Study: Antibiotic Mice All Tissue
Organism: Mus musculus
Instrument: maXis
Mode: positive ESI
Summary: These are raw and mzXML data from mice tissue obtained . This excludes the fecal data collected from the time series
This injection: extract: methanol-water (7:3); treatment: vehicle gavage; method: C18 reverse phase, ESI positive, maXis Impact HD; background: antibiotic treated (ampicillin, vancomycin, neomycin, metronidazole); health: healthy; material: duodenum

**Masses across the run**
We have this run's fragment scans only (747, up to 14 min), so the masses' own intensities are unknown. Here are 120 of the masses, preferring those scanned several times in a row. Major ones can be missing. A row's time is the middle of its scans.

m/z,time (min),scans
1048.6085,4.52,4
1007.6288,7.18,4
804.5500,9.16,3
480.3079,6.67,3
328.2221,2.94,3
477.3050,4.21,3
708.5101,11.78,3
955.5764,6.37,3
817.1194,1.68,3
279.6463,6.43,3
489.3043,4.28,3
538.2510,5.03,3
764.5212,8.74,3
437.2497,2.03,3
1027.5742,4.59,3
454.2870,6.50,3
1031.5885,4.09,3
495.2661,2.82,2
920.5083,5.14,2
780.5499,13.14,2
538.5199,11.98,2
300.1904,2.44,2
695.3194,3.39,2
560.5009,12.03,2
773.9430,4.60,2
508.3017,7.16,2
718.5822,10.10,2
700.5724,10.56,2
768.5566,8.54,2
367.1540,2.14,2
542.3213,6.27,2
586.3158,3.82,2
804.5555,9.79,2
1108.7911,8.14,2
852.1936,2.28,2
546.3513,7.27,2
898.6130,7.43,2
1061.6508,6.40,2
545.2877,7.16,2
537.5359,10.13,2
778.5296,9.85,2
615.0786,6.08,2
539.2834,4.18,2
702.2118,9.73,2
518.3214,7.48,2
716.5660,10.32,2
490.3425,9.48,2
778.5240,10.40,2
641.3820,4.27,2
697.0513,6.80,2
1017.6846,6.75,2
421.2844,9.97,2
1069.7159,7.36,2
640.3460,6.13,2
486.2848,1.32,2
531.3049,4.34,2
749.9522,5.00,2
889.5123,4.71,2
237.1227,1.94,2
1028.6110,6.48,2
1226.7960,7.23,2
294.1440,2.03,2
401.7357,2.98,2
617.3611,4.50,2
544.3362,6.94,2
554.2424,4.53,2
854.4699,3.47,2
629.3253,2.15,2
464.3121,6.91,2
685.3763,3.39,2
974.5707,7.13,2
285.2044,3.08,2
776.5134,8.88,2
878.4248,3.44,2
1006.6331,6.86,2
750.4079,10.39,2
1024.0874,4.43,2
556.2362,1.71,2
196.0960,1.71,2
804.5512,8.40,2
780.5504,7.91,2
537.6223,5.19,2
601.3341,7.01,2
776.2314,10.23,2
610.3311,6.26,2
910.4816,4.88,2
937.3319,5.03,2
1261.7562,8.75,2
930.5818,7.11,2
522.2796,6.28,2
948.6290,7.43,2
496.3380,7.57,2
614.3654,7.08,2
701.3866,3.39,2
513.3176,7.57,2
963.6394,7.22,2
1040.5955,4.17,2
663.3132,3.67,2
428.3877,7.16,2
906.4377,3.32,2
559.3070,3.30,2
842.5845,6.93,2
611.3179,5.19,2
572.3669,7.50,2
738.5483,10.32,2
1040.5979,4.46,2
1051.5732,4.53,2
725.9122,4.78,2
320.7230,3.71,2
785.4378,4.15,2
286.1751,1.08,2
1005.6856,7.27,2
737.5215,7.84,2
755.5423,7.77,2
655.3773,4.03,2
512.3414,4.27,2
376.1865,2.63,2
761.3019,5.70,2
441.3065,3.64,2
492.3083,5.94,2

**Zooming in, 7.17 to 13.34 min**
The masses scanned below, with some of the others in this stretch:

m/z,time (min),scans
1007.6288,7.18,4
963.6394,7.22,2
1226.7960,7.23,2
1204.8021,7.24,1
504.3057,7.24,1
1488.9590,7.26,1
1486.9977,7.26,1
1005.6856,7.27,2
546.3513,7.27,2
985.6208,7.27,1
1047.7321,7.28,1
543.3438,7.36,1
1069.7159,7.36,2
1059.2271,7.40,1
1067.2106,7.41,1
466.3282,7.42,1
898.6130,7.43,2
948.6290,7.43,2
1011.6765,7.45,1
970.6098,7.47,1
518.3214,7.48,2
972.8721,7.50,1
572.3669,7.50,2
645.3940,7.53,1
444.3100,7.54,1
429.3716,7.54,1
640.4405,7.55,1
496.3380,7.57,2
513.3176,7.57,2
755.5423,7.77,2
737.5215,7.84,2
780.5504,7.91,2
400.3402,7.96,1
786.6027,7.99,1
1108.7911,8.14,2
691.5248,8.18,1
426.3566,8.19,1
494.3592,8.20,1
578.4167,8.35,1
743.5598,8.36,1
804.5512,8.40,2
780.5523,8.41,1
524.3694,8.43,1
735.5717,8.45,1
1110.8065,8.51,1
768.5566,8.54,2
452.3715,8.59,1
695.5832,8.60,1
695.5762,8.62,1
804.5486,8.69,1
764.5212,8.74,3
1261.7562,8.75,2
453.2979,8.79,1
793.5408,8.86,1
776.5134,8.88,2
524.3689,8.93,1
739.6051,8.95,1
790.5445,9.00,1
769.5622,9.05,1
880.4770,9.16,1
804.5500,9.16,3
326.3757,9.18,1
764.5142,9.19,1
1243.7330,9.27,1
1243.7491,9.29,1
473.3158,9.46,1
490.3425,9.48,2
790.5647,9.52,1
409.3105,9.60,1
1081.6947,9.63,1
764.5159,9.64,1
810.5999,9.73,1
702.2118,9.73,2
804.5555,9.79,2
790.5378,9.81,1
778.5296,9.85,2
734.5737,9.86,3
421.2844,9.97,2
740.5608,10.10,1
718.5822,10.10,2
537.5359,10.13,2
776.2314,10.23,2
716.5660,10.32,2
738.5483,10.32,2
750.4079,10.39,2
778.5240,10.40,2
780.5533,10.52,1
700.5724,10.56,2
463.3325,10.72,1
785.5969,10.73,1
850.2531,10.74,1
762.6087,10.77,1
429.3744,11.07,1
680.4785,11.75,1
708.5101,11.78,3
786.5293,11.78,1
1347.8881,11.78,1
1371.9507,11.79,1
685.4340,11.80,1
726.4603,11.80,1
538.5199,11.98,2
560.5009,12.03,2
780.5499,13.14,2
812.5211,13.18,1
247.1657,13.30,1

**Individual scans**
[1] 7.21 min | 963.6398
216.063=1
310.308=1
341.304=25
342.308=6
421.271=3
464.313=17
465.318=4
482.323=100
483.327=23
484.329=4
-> The ion is C46H97N2O14P2+. Likely class: Glycerophospholipids.
Fragment ions: 341.304 C21H41O3+

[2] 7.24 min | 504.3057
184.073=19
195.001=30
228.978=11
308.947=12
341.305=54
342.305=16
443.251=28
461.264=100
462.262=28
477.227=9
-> [M+Na]+ of C23H48NO7P. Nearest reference: LPE 18:0; the fit is partial. Compound class: lysophosphatidylethanolamine.
Fragment ions: 195.001 C3H9NaO6P+; 341.305 C21H41O3+; 443.251 C21H41NaO6P+ loss of C2H7NO; 461.264 C21H43NaO7P+ loss of C2H5N

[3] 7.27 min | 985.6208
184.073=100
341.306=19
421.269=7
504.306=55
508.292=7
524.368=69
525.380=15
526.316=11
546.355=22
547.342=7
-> Comes out with scan 2, and the two masses fit one molecule, C23H48NO7P, as [M+Na]+ there and [2M+Na]+ here. So this ion is probably C46H96N2NaO14P2+.
Fragment ions: 546.355 C28H53NO7P+

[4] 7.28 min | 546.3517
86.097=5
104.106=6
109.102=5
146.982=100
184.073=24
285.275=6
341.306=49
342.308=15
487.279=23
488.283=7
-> Likely the lipid LPC 18:0 (C26H54NO7P, [M+Na]+).
Fragment ions: 86.097 C5H12N+; 104.106 C5H14NO+; 146.982 C2H5NaO4P+; 487.279 C23H45NaO7P+ loss of C3H9N

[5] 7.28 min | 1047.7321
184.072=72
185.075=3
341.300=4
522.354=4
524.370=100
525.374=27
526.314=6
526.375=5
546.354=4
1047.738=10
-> Elutes with scan 4, and together they fit one molecule, C26H54NO7P, as [M+Na]+ there and [2M+H]+ here. So this ion is probably C52H109N2O14P2+.

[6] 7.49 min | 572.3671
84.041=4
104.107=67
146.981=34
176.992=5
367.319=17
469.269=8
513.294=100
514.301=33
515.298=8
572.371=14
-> Ion C28H56NNaO7P+, likely [M+Na]+ of C28H56NO7P; structure open. Likely class: Glycerophospholipids.
Fragment ions: 84.041 C2H7NNaO+; 104.107 C5H14NO+; 146.981 C2H5NaO4P+; 176.992 C3H7NaO5P+; 469.269 C23H43NaO6P+; 513.294 C25H47NaO7P+ loss of C3H9N; 572.371 C28H56NNaO7P+ (precursor)

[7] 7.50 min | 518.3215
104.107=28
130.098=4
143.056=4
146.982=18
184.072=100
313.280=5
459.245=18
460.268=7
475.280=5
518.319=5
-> The ion is C24H50NNaO7P+. Likely class: Glycerophospholipids.
Fragment ions: 104.107 C5H14NO+; 146.982 C2H5NaO4P+; 459.245 C21H41NaO7P+ loss of C3H9N; 475.280 C22H45NaO7P+ loss of C2H5N; 518.319 C24H50NNaO7P+ (precursor)

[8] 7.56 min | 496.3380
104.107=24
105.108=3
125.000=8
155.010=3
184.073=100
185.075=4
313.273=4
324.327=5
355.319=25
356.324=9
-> The ion is C24H51NO7P+. Likely class: Glycerophospholipids.
Fragment ions: 104.107 C5H14NO+; 125.000 C2H6O4P+; 184.073 C5H15NO4P+; 313.273 C19H37O3+; 324.327 C21H42NO+; 355.319 C22H43O3+

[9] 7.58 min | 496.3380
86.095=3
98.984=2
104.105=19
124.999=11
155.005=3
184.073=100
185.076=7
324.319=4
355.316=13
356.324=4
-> The ion is C24H51NO7P+. Likely class: Glycerophospholipids.
Fragment ions: 124.999 C2H6O4P+; 184.073 C5H15NO4P+

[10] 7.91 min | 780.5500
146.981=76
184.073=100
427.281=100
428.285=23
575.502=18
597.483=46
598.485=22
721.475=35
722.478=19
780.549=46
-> [M+H]+ of PC 36:5, C44H78NO8P.
Fragment ions: 184.073 C5H15NO4P+; 575.502 C37H67O4+; 721.475 C41H70O8P+ loss of C3H9N; 780.549 C44H79NO8P+ (precursor)

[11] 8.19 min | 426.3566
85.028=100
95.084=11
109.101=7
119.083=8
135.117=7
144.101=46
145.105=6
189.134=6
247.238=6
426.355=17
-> The ion is C25H48NO4+. Likely class: Fatty Acyls.
Fragment ions: 85.028 C4H5O2+; 95.084 C7H11+; 109.101 C8H13+; 135.117 C10H15+; 144.101 C7H14NO2+; 426.355 C25H48NO4+ (precursor)

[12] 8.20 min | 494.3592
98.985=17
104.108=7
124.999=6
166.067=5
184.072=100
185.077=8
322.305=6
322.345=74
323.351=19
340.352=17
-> Ion C25H53NO6P+, likely [M+H]+ of C25H52NO6P; structure open. Likely class: Glycerophospholipids.
Fragment ions: 124.999 C2H6O4P+; 184.072 C5H15NO4P+; 322.345 C22H44N+

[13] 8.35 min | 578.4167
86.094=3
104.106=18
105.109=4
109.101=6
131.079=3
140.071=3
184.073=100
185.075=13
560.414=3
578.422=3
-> Level 3: LPC 22:1 | C30H60NO7P | [M+H]+.
Fragment ions: 104.106 C5H14NO+; 109.101 C8H13+; 184.073 C5H15NO4P+; 578.422 C30H61NO7P+ (precursor)

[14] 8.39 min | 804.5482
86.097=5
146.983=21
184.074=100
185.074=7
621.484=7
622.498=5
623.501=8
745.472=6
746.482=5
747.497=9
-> [M+H]+ of PC 38:7, C46H78NO8P.
Fragment ions: 86.097 C5H12N+; 146.983 C4H4O4P+; 184.074 C5H15NO4P+

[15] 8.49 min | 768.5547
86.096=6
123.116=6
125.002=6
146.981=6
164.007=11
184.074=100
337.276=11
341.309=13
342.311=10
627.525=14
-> [M+H]+ of PE 38:4, C43H78NO8P.
Fragment ions: 86.096 C5H12N+; 123.116 C9H15+; 337.276 C24H35N+•

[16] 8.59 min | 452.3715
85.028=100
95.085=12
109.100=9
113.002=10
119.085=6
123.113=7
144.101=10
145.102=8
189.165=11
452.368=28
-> The ion is C27H50NO4+.
Fragment ions: 85.028 C4H5O2+; 95.085 C7H11+; 109.100 C8H13+; 119.085 C9H11+; 144.101 C7H14NO2+; 452.368 C27H50NO4+ (precursor)

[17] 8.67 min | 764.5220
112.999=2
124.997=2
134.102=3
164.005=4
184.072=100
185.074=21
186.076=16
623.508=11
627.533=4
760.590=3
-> The ion is C43H75NO8P+. Likely class: Glycerophospholipids.
Fragment ions: 184.072 C5H15NO4P+; 627.533 C41H71O4+

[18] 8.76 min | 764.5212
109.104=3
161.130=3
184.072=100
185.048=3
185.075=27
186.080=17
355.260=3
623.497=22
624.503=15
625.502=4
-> The ion is C43H75NO8P+. Likely class: Glycerophospholipids.
Fragment ions: 184.072 C5H15NO4P+

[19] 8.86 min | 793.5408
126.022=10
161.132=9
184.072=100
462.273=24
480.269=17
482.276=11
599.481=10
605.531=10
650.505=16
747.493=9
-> By mass alone: 161.132 C12H17+.

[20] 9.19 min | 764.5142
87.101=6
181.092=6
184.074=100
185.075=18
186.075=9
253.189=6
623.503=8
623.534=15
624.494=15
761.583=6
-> Ion formula probably C41H76NNaO8P+. The call may need more than this one scan.
Fragment ions: 186.075 C8H12NO4+

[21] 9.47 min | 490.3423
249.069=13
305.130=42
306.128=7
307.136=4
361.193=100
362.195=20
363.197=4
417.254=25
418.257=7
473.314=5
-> Ion formula probably C29H49NO3P+.
Ranked candidates for C29H45O3P [M+NH4]+: CC(C)(C)c1ccc(OP(C)(=O)Oc2ccc(C(C)(C)C)cc2C(C)(C)C)c(C(C)(C)C)c1: 0.24; bis(2,4-ditert-butylphenyl) methyl phosphite, COP(Oc1ccc(C(C)(C)C)cc1C(C)(C)C)Oc1ccc(C(C)(C)C)cc1C(C)(C)C: 0.07; none of these: 0.69
Fragment ions: 305.130 C17H22O3P+; 361.193 C21H30O3P+; 417.254 C25H38O3P+ loss of C4H11N; 473.314 C29H46O3P+ loss of NH3

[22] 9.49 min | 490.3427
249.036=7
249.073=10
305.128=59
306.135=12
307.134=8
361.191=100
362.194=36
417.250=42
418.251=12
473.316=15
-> The ion is C29H49NO3P+. Another ion of the same compound would help confirm this.
Fragment ions: 305.128 C17H22O3P+; 306.135 C17H23O3P+•; 361.191 C21H30O3P+; 473.316 C29H46O3P+ loss of NH3

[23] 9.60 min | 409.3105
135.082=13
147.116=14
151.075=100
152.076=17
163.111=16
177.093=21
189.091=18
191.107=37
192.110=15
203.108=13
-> Ion formula probably C28H41O2+. Likely class: Prenol lipids.
Ranked candidates: 13'-Hydroxy-gamma-tocotrienol, CC(=CCCC(C)=CCCC(C)=CCCC1(C)CCc2cc(O)c(C)c(C)c2O1)CO as [M+H-H2O]+: 0.10; CC(C)=CCCC(C)=CCCC(C)=CCCC(C)=CCC1=CC(=O)C(C)=C(C)C1=O as [M+H]+: 0.03; none of these: 0.87
Fragment ions: 147.116 C11H15+; 151.075 C9H11O2+; 163.111 C11H15O+; 189.091 C12H13O2+; 191.107 C12H15O2+

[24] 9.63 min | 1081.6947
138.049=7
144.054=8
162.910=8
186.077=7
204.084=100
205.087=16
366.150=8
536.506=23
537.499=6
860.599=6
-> Ion formula probably C54H101N2O19+. A better scan would help confirm this. Much of the strong signal is not assigned to this ion.

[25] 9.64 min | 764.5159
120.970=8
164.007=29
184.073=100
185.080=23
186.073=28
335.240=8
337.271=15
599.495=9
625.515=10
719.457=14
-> Ion formula probably C43H75NO8P+.
Fragment ions: 184.073 C5H15NO4P+; 185.080 C9H13O4+; 337.271 C21H37O3+; 625.515 C41H69O4+

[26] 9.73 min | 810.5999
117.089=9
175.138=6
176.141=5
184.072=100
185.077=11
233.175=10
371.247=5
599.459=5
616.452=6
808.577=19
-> PC 38:4, C46H84NO8P, [M+H]+; phosphatidylcholine by its class-specific fragments.
Fragment ions: 184.072 C5H15NO4P+; 233.175 C12H25O4+; 599.459 C31H68O8P+

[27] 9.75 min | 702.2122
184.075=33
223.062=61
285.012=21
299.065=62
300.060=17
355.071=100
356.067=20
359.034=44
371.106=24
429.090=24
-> Likely siloxane background ion.

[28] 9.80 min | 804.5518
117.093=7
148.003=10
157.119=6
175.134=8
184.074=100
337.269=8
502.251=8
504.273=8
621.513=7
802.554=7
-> Level 3: PC 38:7 | C46H78NO8P | [M+H]+.
Fragment ions: 504.273 C24H43NO8P+

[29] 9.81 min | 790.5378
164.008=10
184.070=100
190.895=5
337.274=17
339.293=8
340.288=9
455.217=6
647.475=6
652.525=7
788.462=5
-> The ion is C45H77NO8P+.

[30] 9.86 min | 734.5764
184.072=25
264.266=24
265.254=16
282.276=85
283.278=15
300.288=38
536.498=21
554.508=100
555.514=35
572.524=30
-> The ion is C40H80NO10+.

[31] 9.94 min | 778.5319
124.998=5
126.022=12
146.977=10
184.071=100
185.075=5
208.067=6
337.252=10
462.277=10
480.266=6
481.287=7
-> Likely the lipid PC 36:6 (C44H76NO8P, [M+H]+).
Fragment ions: 337.252 C24H33O+; 462.277 C26H41NO4P+

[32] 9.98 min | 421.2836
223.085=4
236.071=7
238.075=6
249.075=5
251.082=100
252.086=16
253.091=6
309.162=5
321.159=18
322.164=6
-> Ion C27H37N2O2+, likely [M+H]+ of C27H36N2O2; structure open. A better scan would help confirm this.
Ranked candidates for C27H36N2O2 [M+H]+: 1-(2-ethylhexylamino)-4-(pentylamino)anthracene-9,10-dione, CCCCCNc1ccc(NCC(CC)CCCC)c2c1C(=O)c1ccccc1C2=O: 0.09; CCCCCCCCNc1ccc(NCCCCC)c2c1C(=O)c1ccccc1C2=O (in silico): 0.07; none of these: 0.84
Fragment ions: 223.085 C14H11N2O+; 236.071 C15H10NO2+; 251.082 C15H11N2O2+; 321.159 C20H21N2O2+

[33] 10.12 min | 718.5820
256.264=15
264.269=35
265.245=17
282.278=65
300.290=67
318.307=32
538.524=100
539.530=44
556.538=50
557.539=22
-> The ion is C40H80NO9+. Likely class: Fatty Acyls.
Fragment ions: 256.264 C16H34NO+; 264.269 C18H34N+; 282.278 C18H36NO+; 300.290 C18H38NO2+

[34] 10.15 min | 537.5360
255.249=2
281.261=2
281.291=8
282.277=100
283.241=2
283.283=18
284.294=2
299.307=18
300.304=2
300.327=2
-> Tentatively N-[2-(hexadecanoylamino)ethyl]hexadecanamide, CCCCCCCCCCCCCCCC(=O)NCCNC(=O)CCCCCCCCCCCCCCC or a related isomer (C34H68N2O2, [M+H]+). Likely class: Fatty Acyls. A better scan would help confirm this.
Fragment ions: 282.277 C18H36NO+

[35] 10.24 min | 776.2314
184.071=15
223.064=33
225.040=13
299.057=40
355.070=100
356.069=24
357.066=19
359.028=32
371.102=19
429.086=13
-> Likely siloxane background ion.

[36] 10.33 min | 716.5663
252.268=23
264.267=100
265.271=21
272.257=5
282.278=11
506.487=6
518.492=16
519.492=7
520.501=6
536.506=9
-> Likely the lipid HexCer 34:1;O3 (C40H77NO9, [M+H]+).
Fragment ions: 252.268 C17H34N+; 264.267 C18H34N+; 272.257 C16H34NO2+; 282.278 C18H36NO+; 518.492 C34H64NO2+; 519.492 C38H63+

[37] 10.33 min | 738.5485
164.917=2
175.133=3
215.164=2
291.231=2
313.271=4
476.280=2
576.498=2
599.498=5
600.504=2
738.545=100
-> Comes out with scan 36, and together they fit one molecule, C40H77NO9, as [M+H]+ there and [M+Na]+ here. [M+Na]+ of HexCer 34:1;O3, C40H77NO9. Another ion of the same compound would help confirm this.
Fragment ions: 175.133 C9H19O3+; 215.164 C12H23O3+; 291.231 C19H31O2+; 313.271 C19H37O3+; 476.280 C21H43NNaO9+; 738.545 C40H77NNaO9+ (precursor)

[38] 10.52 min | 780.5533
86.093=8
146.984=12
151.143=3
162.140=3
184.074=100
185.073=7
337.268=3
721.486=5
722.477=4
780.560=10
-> Ion C44H79NO8P+, likely [M+H]+ of C44H78NO8P; structure open. Likely class: Glycerophospholipids. A better scan would help confirm this.
Fragment ions: 146.984 C4H4O4P+; 184.074 C5H15NO4P+; 722.477 C40H69NO8P+ loss of C4H10; 780.560 C44H79NO8P+ (precursor)

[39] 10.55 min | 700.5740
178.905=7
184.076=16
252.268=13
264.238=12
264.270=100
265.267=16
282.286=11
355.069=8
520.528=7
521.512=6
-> Level 3: HexCer 18:1;O2/16:0 | C40H77NO8 | [M+H]+.
Fragment ions: 252.268 C17H34N+

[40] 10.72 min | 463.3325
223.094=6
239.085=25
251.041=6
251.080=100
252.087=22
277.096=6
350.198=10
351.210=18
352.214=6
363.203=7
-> Tentatively 1,4-bis(octylamino)anthracene-9,10-dione, CCCCCCCCNc1ccc(NCCCCCCCC)c2c1C(=O)c1ccccc1C2=O or a related isomer (C30H42N2O2, [M+H]+). Likely class: Anthracenes. A better scan would help confirm this.
Ranked candidates for C30H42N2O2 [M+H]+: 1,4-bis(octylamino)anthracene-9,10-dione, CCCCCCCCNc1ccc(NCCCCCCCC)c2c1C(=O)c1ccccc1C2=O: 0.21; 1,4-bis(2-ethylhexylamino)anthracene-9,10-dione, CCCCC(CC)CNc1ccc(NCC(CC)CCCC)c2c1C(=O)c1ccccc1C2=O: 0.21; none of these: 0.58
Fragment ions: 239.085 C19H11+; 251.080 C15H11N2O2+; 350.198 C22H26N2O2+•

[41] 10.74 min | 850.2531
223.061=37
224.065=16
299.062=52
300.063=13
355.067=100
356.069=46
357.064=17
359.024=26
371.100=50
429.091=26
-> Likely siloxane background ion.

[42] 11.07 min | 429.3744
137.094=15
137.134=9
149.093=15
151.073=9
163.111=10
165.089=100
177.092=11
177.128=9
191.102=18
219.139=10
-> The ion is C29H49O2+. A better scan would help confirm this.
Fragment ions: 163.111 C11H15O+; 165.089 C10H13O2+; 177.128 C12H17O+

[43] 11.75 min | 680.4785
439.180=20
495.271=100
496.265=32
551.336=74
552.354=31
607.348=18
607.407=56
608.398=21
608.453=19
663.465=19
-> Ion formula probably C42H67NO4P+. A better scan would help confirm this. Much of the strong signal is not assigned to this ion.

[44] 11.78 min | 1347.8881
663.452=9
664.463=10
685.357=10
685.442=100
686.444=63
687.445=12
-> Ion formula probably C84H126NaO8P2+. Another ion of the same compound would help confirm this. Much of the strong signal is not assigned to this ion.

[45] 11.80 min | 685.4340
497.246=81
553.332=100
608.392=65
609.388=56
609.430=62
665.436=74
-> Ion formula probably C42H63NaO4P+. Another ion of the same compound would help confirm this.

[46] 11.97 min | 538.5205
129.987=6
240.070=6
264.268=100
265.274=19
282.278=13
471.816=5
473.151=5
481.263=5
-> [M+H]+ of Cer 18:1;O2/16:0, C34H67NO3 (rule-based lipid annotation).
Fragment ions: 264.268 C18H34N+; 282.278 C18H36NO+

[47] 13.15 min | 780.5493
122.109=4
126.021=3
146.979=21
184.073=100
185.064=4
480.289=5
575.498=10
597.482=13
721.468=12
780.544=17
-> Ion formula probably C42H80NNaO8P+. Likely class: Glycerophospholipids.

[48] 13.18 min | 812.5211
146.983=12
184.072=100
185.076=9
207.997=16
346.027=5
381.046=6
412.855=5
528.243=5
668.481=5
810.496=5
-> Ion formula probably C45H76NNaO8P+. Another ion of the same compound would help confirm this.
Fragment ions: 146.983 C4H4O4P+; 207.997 C3H8NNaO6P+; 528.243 C27H40NNaO6P+

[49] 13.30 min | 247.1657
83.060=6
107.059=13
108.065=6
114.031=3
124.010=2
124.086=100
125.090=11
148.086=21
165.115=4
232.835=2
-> Ion formula probably C12H19N6+. A better scan would help confirm this.
Fragment ions: 83.060 C4H7N2+; 124.086 C6H10N3+; 148.086 C8H10N3+ loss of C4H9N3

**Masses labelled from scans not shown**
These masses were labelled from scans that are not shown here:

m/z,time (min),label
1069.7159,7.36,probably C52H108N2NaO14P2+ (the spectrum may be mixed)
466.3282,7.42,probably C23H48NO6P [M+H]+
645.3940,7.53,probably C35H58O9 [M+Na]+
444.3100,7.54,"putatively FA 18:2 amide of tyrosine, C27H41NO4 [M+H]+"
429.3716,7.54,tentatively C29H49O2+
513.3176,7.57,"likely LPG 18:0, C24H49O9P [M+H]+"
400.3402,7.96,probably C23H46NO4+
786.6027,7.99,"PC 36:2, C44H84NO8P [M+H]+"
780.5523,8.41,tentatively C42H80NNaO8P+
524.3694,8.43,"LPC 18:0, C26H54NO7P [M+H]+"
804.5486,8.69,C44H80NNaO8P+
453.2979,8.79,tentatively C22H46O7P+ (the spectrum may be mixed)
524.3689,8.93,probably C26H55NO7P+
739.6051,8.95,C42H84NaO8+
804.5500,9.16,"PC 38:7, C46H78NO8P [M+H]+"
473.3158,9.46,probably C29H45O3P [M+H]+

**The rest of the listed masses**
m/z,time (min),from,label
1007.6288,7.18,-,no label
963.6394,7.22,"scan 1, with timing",probably [2M+H]+ of the molecule that gives 504.3057 (tentatively LPE 18:0 or an isomer)
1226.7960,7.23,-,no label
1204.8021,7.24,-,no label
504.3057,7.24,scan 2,"tentatively LPE 18:0 or an isomer, C23H48NO7P [M+Na]+"
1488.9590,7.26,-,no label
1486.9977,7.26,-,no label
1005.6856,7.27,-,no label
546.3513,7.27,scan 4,"likely LPC 18:0, C26H54NO7P [M+Na]+"
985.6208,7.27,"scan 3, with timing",probably [2M+Na]+ of the molecule that gives 504.3057 (tentatively LPE 18:0 or an isomer)
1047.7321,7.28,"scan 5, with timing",probably [2M+H]+ of the molecule that gives 546.3513 (likely LPC 18:0)
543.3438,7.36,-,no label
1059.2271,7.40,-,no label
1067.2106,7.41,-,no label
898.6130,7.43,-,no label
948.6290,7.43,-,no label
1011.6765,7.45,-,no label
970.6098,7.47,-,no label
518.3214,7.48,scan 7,C24H50NNaO7P+
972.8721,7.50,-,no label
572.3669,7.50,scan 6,probably C28H56NO7P [M+Na]+
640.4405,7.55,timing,probably [M+NH4]+ of the molecule that gives 645.3940 (C35H58O9)
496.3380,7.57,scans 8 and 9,C24H51NO7P+
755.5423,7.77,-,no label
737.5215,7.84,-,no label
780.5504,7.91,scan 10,"PC 36:5, C44H78NO8P [M+H]+"
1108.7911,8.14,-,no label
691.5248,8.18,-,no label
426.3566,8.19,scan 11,C25H48NO4+
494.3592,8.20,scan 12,probably C25H52NO6P [M+H]+
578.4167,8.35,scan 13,"LPC 22:1, C30H60NO7P [M+H]+"
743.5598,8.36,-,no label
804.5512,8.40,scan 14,"PC 38:7, C46H78NO8P [M+H]+"
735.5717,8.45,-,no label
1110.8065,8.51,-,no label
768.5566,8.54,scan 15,"PE 38:4, C43H78NO8P [M+H]+"
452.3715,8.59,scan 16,C27H50NO4+
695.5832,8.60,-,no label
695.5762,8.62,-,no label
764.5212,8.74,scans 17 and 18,C43H75NO8P+
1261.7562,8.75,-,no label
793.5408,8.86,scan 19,no label
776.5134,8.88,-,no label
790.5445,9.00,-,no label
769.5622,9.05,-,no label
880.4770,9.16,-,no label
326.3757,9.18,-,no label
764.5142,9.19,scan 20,tentatively C41H76NNaO8P+
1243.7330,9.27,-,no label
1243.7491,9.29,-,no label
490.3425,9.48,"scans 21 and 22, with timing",probably [M+NH4]+ of the molecule that gives 473.3158 (C29H45O3P)
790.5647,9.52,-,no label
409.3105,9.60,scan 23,tentatively C28H41O2+
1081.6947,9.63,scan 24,tentatively C54H101N2O19+ (the spectrum may be mixed)
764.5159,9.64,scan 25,tentatively C43H75NO8P+
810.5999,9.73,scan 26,"PC 38:4, C46H84NO8P [M+H]+"
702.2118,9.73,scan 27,probably a siloxane background ion
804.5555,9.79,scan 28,"PC 38:7, C46H78NO8P [M+H]+"
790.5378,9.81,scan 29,probably C45H77NO8P+
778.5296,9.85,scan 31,"likely PC 36:6, C44H76NO8P [M+H]+"
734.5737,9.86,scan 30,probably C40H80NO10+
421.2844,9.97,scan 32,probably C27H36N2O2 [M+H]+
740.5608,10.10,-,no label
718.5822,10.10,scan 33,C40H80NO9+
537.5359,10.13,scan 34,"tentatively N-[2-(hexadecanoylamino)ethyl]hexadecanamide or an isomer, C34H68N2O2 [M+H]+, usually a lab contaminant"
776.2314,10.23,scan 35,probably a siloxane background ion
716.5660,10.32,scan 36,"likely HexCer 34:1;O3, C40H77NO9 [M+H]+"
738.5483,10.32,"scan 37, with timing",probably [M+Na]+ of the molecule that gives 716.5660 (likely HexCer 34:1;O3)
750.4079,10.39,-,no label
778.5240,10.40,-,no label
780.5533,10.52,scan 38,probably C44H78NO8P [M+H]+
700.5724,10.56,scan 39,"HexCer 18:1;O2/16:0, C40H77NO8 [M+H]+"
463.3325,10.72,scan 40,"tentatively 1,4-bis(octylamino)anthracene-9,10-dione or an isomer, C30H42N2O2 [M+H]+, usually a lab contaminant"
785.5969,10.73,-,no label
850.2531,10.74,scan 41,probably a siloxane background ion
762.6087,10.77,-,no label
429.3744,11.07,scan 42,probably C29H49O2+
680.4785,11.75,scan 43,tentatively C42H67NO4P+ (the spectrum may be mixed)
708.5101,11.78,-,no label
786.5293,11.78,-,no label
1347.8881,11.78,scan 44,tentatively C84H126NaO8P2+ (the spectrum may be mixed)
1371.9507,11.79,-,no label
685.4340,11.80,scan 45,tentatively C42H63NaO4P+
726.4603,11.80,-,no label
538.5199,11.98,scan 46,"Cer 18:1;O2/16:0, C34H67NO3 [M+H]+"
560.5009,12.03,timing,probably [M+Na]+ of the molecule that gives 538.5199 (Cer 18:1;O2/16:0)
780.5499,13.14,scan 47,tentatively C42H80NNaO8P+
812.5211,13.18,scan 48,tentatively C45H76NNaO8P+
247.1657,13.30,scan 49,tentatively C12H19N6+

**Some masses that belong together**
- At 7.24 min, 3 masses probably come from one molecule, tentatively LPE 18:0 or an isomer (C23H48NO7P): 504.3057 [M+Na]+, 963.6394 [2M+H]+ and 985.6208 [2M+Na]+.
- At 7.27 min, 2 masses probably come from one molecule, likely LPC 18:0 (C26H54NO7P): 546.3513 [M+Na]+ and 1047.7321 [2M+H]+.
- At 7.53 min, 2 masses probably come from one molecule, C35H58O9: 645.3940 [M+Na]+ and 640.4405 [M+NH4]+.
- At 9.46 min, 2 masses probably come from one molecule, C29H45O3P: 473.3158 [M+H]+ and 490.3425 [M+NH4]+.
- At 10.32 min, 2 masses probably come from one molecule, likely HexCer 34:1;O3 (C40H77NO9): 716.5660 [M+H]+ and 738.5483 [M+Na]+.
- At 11.98 min, 2 masses probably come from one molecule, Cer 18:1;O2/16:0 (C34H67NO3): 538.5199 [M+H]+ and 560.5009 [M+Na]+.